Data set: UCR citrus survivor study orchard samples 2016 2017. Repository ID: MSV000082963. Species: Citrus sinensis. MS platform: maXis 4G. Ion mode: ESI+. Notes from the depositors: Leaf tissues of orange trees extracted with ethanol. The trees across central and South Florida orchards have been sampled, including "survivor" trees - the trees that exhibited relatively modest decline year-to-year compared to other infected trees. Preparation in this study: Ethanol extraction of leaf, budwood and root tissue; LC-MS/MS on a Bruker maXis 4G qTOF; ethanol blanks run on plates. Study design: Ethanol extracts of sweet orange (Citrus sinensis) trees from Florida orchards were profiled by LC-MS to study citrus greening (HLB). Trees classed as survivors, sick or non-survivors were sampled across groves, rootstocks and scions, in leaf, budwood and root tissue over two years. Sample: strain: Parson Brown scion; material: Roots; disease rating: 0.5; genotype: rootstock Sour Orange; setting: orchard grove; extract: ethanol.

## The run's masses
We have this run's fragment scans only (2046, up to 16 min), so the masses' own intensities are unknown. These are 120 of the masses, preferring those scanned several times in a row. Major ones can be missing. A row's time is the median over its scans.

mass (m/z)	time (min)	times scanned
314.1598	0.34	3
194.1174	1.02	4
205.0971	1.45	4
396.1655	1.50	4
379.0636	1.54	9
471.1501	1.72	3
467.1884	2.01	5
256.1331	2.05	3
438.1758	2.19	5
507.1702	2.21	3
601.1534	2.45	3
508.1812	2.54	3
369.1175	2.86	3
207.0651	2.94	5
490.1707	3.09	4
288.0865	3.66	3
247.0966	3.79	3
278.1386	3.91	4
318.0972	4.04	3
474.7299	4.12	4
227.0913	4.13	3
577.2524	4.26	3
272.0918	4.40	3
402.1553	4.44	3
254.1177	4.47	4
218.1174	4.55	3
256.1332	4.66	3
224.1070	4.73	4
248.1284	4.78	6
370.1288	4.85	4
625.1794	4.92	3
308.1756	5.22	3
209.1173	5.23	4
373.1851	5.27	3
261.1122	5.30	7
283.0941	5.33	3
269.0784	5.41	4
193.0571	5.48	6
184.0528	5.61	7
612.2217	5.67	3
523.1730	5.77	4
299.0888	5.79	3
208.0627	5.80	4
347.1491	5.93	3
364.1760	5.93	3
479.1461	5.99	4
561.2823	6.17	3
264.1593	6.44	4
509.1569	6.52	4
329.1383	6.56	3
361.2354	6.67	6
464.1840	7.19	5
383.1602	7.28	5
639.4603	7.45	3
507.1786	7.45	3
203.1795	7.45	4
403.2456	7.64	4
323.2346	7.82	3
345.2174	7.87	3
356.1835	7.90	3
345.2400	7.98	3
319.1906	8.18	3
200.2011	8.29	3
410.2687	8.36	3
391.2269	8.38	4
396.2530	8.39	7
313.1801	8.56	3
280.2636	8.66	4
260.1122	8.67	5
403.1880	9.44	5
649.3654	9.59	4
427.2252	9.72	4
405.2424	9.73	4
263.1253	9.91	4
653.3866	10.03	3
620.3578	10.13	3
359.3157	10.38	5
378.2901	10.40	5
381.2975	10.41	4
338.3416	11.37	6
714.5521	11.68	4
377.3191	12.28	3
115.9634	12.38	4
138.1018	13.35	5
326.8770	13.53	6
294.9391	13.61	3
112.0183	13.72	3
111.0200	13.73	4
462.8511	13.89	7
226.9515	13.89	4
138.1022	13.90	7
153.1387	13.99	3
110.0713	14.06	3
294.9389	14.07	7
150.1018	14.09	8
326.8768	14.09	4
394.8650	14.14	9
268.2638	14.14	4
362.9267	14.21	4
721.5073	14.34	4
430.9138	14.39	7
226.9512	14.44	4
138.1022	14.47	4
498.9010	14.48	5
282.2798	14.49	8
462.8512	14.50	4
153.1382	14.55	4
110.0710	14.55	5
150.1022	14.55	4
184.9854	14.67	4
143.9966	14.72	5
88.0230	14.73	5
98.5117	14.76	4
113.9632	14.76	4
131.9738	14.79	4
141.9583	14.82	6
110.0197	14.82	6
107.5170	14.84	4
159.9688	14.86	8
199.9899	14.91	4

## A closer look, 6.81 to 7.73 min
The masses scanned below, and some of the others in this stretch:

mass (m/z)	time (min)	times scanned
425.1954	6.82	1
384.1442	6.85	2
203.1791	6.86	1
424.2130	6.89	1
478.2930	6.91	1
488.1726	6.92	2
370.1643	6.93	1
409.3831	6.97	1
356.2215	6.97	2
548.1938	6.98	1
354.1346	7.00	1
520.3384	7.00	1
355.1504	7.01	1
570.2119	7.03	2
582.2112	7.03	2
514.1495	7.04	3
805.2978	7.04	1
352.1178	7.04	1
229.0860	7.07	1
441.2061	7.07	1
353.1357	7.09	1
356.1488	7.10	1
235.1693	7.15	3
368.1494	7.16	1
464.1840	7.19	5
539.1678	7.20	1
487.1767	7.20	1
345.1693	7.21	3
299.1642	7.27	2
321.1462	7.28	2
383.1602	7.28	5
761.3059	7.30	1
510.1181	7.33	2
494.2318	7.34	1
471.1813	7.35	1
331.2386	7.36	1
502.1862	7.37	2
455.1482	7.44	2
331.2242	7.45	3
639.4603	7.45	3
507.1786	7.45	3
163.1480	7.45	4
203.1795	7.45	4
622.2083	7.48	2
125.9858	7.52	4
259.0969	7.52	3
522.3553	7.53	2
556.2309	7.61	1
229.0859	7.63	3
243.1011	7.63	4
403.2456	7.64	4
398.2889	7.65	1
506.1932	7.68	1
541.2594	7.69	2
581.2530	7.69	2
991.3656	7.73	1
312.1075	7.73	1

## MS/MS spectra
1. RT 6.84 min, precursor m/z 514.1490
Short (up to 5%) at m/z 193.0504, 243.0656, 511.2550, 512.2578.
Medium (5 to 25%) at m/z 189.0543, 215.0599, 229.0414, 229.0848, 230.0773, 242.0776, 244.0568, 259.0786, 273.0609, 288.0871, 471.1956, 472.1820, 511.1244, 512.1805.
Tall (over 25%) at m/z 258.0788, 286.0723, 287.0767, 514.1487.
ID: C29H24NO8+; most likely C29H23NO8 as [M+H]+. No structure assigned. (p = 0.75).
Ranked candidates for C29H23NO8 [M+H]+: Dioxinoacrimarine A, COc1cc(O)c2c(=O)c3ccc4c(c3n(C)c2c1)OCC(C)(C=Cc1c(O)ccc2ccc(=O)oc12)O4 (0.44); none of these (0.56)
Peaks: 189.0543 C11H9O3+; 193.0504 C10H9O4+; 229.0848 C14H13O3+; 243.0656 C14H11O4+; 259.0786 C11H15O7+; 273.0609 C11H13O8+; 286.0723 C15H12NO5+; 287.0767 C12H15O8+; 288.0871 C15H14NO5+; 514.1487 C29H24NO8+ precursor

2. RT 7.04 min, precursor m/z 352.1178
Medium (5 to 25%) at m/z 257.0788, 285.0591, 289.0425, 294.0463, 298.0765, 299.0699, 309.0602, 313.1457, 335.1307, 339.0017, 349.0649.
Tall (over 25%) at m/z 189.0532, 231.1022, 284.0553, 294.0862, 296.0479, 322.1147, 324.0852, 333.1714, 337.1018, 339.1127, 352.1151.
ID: Mass differences fit C2H4 to 324.0852, C5H8 to 284.0553. Tentative formulas, best first: C20H18NO5+ 0.59. Under C20H18NO5+: fragment formulas: 324.0852 C18H14NO5+, 299.0699 C20H11O3+, 284.0553 C15H10NO5+, 257.0788 C15H13O4+, 231.1022 C14H15O3+, 189.0532 C11H9O3+.

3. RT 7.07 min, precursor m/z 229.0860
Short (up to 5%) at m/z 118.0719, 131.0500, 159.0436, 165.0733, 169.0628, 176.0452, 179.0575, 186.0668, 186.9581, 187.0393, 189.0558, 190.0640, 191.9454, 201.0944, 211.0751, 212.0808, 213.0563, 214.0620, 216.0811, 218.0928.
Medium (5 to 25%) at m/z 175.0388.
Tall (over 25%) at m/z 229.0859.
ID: C14H13O3+; most likely C14H12O3 as [M+H]+. No structure assigned. (p = 0.91).
Ranked candidates for C14H12O3 [M+H]+: Seselin, CC1(C)C=Cc2c(ccc3ccc(=O)oc23)O1 (0.09); Xanthyletin, CC1(C)C=Cc2cc3ccc(=O)oc3cc2O1 (0.09); none of these (0.82)
Peaks: 131.0500 C9H7O+; 159.0436 C10H7O2+; 175.0388 C10H7O3+; 187.0393 C11H7O3+; 189.0558 C11H9O3+; 211.0751 C14H11O2+; 229.0859 C14H13O3+ precursor

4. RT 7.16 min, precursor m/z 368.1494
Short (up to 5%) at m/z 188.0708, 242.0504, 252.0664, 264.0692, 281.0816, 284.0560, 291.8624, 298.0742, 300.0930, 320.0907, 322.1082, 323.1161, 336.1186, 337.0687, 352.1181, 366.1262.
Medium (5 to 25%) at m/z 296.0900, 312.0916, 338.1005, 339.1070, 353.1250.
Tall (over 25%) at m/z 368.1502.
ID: Ion formula probably C21H22NO5+. (p = 0.63).
Peaks: 188.0708 C11H10NO2+; 252.0664 C15H10NO3+; 281.0816 C17H13O4+; 284.0560 C15H10NO5+; 296.0900 C17H14NO4+; 320.0907 C19H14NO4+; 322.1082 C19H16NO4+; 338.1005 C19H16NO5+; 352.1181 C20H18NO5+; 368.1502 C21H22NO5+ precursor

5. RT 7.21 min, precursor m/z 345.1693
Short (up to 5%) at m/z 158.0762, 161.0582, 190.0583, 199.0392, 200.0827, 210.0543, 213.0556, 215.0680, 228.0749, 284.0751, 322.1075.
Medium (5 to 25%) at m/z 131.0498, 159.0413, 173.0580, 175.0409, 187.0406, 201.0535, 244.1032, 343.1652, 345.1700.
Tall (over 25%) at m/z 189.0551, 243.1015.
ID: C20H25O5+; most likely C20H24O5 as [M+H]+. No structure assigned. (p = 0.93).
Ranked candidates for C20H24O5 [M+H]+: C=C(C)C(COC(=O)CC(C)C)c1c(OC)ccc2ccc(=O)oc12 (0.07); COc1ccc2ccc(=O)oc2c1CC=C(C)COC(=O)CC(C)C (0.05); none of these (0.88)
Peaks: 131.0498 C9H7O+; 173.0580 C11H9O2+; 189.0551 C11H9O3+; 201.0535 C12H9O3+; 215.0680 C13H11O3+; 243.1015 C15H15O3+

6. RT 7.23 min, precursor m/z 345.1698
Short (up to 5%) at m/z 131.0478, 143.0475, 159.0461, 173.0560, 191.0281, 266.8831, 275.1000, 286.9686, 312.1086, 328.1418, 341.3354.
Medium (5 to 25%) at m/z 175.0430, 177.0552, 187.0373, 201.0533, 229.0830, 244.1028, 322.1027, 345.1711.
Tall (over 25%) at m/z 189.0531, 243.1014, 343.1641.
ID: C20H25O5+; most likely C20H24O5 as [M+H]+. No structure assigned. (p = 0.92). Likely class: Coumarins and derivatives.
Peaks: 131.0478 C9H7O+; 177.0552 C10H9O3+; 187.0373 C11H7O3+; 189.0531 C11H9O3+; 201.0533 C12H9O3+; 243.1014 C15H15O3+; 345.1711 C20H25O5+ precursor

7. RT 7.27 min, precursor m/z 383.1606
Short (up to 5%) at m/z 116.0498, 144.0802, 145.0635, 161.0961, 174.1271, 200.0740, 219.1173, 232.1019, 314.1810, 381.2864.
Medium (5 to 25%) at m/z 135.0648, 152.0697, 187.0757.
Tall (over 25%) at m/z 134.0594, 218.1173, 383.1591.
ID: C21H23N2O5+; most likely C21H22N2O5 as [M+H]+. No structure assigned. (p = 0.93).
Peaks: 134.0594 C8H8NO+; 152.0697 C8H10NO2+; 161.0961 C11H13O+; 187.0757 C12H11O2+; 218.1173 C13H16NO2+; 219.1173 C17H15+; 383.1591 C21H23N2O5+ precursor

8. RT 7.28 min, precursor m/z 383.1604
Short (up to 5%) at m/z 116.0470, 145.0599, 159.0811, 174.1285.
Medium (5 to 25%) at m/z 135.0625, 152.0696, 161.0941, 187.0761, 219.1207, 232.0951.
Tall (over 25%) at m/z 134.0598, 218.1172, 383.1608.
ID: C21H23N2O5+; most likely C21H22N2O5 as [M+H]+. No structure assigned. (p = 0.95).
Peaks: 134.0598 C8H8NO+; 152.0696 C8H10NO2+; 187.0761 C12H11O2+; 218.1172 C13H16NO2+; 232.0951 C13H14NO3+; 383.1608 C21H23N2O5+ precursor

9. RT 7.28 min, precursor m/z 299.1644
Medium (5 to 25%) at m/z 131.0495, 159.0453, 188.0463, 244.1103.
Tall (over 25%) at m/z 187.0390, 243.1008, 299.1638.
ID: C19H23O3+; most likely C19H22O3 as [M+H]+. No structure assigned. (p = 0.94).
Ranked candidates for C19H22O3 [M+H]+: 7-hydroxy-6,8-bis(3-methylbut-2-enyl)chromen-2-one, CC(C)=CCc1cc2ccc(=O)oc2c(CC=C(C)C)c1O (0.14); none of these (0.86)
Peaks: 131.0495 C9H7O+; 187.0390 C11H7O3+; 243.1008 C15H15O3+; 299.1638 C19H23O3+ precursor

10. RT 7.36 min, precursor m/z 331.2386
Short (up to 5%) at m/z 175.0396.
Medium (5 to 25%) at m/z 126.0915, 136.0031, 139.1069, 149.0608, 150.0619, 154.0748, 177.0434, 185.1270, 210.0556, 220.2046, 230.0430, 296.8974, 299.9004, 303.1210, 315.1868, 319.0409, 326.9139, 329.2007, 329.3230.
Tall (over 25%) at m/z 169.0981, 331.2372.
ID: Tentative formulas, best first: C20H31N2O2+ 0.28.

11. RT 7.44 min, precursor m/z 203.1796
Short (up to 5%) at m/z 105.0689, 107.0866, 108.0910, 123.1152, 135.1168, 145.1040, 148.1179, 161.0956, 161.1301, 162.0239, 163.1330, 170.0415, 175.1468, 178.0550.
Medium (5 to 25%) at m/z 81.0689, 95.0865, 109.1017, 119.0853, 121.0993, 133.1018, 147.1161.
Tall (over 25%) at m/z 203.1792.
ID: Ion formula C15H23+; adduct and structure open. (p = 1.00).
Peaks: 81.0689 C6H9+; 95.0865 C7H11+; 105.0689 C8H9+; 107.0866 C8H11+; 109.1017 C8H13+; 119.0853 C9H11+; 123.1152 C9H15+; 133.1018 C10H13+; 135.1168 C10H15+; 147.1161 C11H15+; 175.1468 C13H19+; 203.1792 C15H23+ precursor

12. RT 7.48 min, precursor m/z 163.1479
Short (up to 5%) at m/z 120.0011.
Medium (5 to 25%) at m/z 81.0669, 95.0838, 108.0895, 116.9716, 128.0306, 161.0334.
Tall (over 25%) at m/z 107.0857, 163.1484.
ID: Ion formula C12H19+; adduct and structure open. This scan alone may not settle the call.

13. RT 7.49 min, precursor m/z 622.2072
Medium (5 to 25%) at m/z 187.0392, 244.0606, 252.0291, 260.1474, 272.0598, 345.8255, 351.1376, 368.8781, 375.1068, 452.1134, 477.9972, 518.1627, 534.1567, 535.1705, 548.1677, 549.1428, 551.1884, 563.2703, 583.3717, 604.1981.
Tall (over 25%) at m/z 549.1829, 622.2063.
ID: Mass differences fit H2O to 604.1981. Tentative formulas, best first: C34H33NNaO9+ 0.12.

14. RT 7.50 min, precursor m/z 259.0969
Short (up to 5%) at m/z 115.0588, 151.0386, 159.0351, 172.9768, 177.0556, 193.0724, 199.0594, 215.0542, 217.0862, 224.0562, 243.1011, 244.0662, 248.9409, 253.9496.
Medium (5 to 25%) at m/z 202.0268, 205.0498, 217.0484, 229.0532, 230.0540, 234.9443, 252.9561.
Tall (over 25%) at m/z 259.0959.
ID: C15H15O4+; most likely C15H14O4 as [M+H]+. No structure assigned.

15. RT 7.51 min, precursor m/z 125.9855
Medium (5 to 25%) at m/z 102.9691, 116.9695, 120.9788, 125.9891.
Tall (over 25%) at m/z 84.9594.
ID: Reads as calcium adduct ion (CaC3H4NO2+). (p = 0.89)

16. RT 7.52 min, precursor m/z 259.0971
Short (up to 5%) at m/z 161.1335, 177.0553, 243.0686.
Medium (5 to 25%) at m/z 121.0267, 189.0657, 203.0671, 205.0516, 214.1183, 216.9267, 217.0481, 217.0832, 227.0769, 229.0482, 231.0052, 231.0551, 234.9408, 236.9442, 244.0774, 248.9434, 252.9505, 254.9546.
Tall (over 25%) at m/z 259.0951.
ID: Ion formula probably C15H15O4+.

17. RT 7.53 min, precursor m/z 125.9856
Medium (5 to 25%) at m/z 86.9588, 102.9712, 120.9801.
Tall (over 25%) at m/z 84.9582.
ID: Reads as calcium adduct ion (CaC3H4NO2+). (p = 0.65)

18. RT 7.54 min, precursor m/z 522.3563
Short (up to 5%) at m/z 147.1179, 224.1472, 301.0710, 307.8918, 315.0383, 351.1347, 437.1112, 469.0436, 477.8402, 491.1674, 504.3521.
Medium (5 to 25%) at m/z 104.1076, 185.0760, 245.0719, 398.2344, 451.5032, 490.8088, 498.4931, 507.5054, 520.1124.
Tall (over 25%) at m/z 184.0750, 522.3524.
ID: [M+H]+ of LPC 18:1, C26H52NO7P (rule-based lipid annotation). The chain is known only by its carbons and double bonds.
Peaks: 104.1076 C5H14NO+; 147.1179 C11H15+; 184.0750 C12H10NO+; 522.3524 C26H53NO7P+ precursor

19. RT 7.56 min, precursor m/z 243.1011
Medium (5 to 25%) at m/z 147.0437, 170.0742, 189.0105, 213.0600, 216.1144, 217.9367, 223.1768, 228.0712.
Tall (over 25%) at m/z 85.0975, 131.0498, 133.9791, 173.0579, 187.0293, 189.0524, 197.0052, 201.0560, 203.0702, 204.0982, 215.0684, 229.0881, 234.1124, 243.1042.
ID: Ion formula C15H15O3+; adduct and structure open.

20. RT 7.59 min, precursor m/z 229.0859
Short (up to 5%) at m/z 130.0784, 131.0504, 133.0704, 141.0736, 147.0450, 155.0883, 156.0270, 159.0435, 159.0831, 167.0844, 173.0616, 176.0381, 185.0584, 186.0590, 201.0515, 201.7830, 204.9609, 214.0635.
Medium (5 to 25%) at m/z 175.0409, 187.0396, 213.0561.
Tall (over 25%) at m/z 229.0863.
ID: C14H13O3+; most likely C14H12O3 as [M+H]+. No structure assigned. (p = 0.80). Likely class: Coumarins and derivatives. This scan alone may not settle the call.
Ranked candidates for C14H12O3 [M+H]+: Seselin, CC1(C)C=Cc2c(ccc3ccc(=O)oc23)O1 (0.08); angenomalin, C=C(C)C1Cc2c(ccc3ccc(=O)oc23)O1 (0.07); none of these (0.85)
Peaks: 147.0450 C9H7O2+; 159.0435 C10H7O2+; 167.0844 C13H11+; 185.0584 C12H9O2+; 187.0396 C11H7O3+; 213.0561 C13H9O3+; 229.0863 C14H13O3+ precursor

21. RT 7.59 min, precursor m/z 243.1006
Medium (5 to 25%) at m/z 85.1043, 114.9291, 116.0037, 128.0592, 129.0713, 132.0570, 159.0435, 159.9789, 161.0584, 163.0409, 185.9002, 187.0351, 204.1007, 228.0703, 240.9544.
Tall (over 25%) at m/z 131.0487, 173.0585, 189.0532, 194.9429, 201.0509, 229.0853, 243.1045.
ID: Tentative formulas, best first: C15H15O3+ 0.64. Under C15H15O3+: peaks explained: 229.0853 C14H13O3+, 189.0532 C11H9O3+, 173.0585 C11H9O2+, 161.0584 C10H9O2+, 159.0435 C10H7O2+, 131.0487 C9H7O+. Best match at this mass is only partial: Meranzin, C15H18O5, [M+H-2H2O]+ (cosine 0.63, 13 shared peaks).

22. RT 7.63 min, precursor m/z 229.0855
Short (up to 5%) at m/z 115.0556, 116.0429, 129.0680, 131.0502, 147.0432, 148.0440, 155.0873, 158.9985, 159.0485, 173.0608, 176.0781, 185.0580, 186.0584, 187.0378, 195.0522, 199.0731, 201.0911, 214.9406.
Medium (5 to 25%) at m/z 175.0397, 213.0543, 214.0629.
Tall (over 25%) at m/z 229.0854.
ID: Ion formula C14H13O3+; adduct and structure open. (p = 0.99).
Ranked candidates: 2-prop-1-en-2-yl-2,3-dihydrofuro[2,3-g]chromen-6-one, C=C(C)C1Cc2cc3oc(=O)ccc3cc2O1 as [M+H]+ (0.14); angenomalin, C=C(C)C1Cc2c(ccc3ccc(=O)oc23)O1 as [M+H]+ (0.11); Marmesin, CC(C)(O)C1Cc2cc3ccc(=O)oc3cc2O1 as [M+H-H2O]+ (0.10); none of these (0.65)
Peaks: 131.0502 C9H7O+; 147.0432 C9H7O2+; 173.0608 C11H9O2+; 175.0397 C10H7O3+; 185.0580 C12H9O2+; 187.0378 C11H7O3+; 201.0911 C13H13O2+; 213.0543 C13H9O3+; 229.0854 C14H13O3+ precursor

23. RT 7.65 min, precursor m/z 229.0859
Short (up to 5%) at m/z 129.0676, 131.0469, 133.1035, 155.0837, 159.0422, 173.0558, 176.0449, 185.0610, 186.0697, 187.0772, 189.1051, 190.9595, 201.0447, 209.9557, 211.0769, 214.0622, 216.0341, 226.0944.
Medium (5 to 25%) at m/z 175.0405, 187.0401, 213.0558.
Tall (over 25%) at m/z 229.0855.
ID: Ion formula C14H13O3+; adduct and structure open. This scan alone may not settle the call.

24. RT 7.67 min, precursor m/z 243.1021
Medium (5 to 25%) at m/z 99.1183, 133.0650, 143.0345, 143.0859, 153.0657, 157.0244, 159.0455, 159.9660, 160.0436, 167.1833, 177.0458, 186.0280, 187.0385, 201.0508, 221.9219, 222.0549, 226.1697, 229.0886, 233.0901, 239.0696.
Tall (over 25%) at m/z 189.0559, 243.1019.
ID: Ion formula probably C15H15O3+.

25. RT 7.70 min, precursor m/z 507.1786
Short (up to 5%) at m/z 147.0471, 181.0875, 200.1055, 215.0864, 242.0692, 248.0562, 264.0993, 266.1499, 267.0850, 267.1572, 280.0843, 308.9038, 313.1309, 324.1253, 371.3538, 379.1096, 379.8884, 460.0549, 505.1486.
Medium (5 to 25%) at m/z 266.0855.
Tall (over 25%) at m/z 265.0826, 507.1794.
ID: Ion formula probably C30H28NaO6+. (p = 0.86).
Peaks: 265.0826 C15H14NaO3+; 507.1794 C30H28NaO6+ precursor

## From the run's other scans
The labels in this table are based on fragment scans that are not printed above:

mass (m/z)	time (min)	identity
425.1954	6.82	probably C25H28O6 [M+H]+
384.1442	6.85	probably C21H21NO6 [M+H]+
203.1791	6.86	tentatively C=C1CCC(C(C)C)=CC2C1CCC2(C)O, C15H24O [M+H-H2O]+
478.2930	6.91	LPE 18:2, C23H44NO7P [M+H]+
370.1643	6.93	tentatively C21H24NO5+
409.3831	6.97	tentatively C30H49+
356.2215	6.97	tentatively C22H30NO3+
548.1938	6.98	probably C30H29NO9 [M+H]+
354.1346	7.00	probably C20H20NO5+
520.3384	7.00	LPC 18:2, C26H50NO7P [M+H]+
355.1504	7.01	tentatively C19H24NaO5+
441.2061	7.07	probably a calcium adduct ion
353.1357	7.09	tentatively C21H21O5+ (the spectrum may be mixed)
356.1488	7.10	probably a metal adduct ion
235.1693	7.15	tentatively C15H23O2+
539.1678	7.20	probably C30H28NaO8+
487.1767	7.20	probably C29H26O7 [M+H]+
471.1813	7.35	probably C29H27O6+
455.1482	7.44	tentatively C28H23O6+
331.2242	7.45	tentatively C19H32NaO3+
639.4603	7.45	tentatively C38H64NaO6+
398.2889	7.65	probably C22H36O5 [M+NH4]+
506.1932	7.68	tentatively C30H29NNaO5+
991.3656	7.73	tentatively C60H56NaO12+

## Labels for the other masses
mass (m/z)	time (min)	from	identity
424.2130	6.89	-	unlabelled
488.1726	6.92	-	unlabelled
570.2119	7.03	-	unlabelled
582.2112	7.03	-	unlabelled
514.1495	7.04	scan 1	probably C29H23NO8 [M+H]+
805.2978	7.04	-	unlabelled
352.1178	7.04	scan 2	unlabelled
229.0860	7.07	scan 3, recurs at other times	probably C14H12O3 [M+H]+ (perhaps background, or a peak's tail)
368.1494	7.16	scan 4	tentatively C21H22NO5+
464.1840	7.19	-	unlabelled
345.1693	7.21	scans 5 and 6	probably C20H24O5 [M+H]+
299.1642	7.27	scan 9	probably C19H22O3 [M+H]+
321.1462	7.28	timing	probably [M+Na]+ of the molecule that gives 299.1642 (C19H22O3)
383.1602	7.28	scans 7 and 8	probably C21H22N2O5 [M+H]+
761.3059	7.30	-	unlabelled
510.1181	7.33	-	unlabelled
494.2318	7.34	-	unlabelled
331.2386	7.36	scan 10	unlabelled
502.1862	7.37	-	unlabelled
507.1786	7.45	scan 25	tentatively C30H28NaO6+
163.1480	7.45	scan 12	probably C12H19+
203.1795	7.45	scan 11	C15H23+
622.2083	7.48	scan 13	unlabelled
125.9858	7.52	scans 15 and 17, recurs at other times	probably a calcium adduct ion (perhaps background, or a peak's tail)
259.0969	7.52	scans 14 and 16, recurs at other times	probably C15H14O4 [M+H]+ (perhaps background, or a peak's tail)
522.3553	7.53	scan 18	LPC 18:1, C26H52NO7P [M+H]+
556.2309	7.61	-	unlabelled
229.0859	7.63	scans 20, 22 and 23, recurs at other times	probably C14H12O3 [M+H]+ (perhaps background, or a peak's tail)
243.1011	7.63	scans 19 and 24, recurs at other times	probably C15H15O3+ (perhaps background, or a peak's tail)
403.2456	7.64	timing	probably [M+Na]+ of the molecule that gives 398.2889 (C22H36O5)
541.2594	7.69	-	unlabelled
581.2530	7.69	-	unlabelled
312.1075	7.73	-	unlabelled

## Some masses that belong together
- At 7.27 min, 2 masses probably come from one molecule, C19H22O3: 299.1642 [M+H]+ and 321.1462 [M+Na]+.
- At 7.65 min, 2 masses probably come from one molecule, C22H36O5: 398.2889 [M+NH4]+ and 403.2456 [M+Na]+.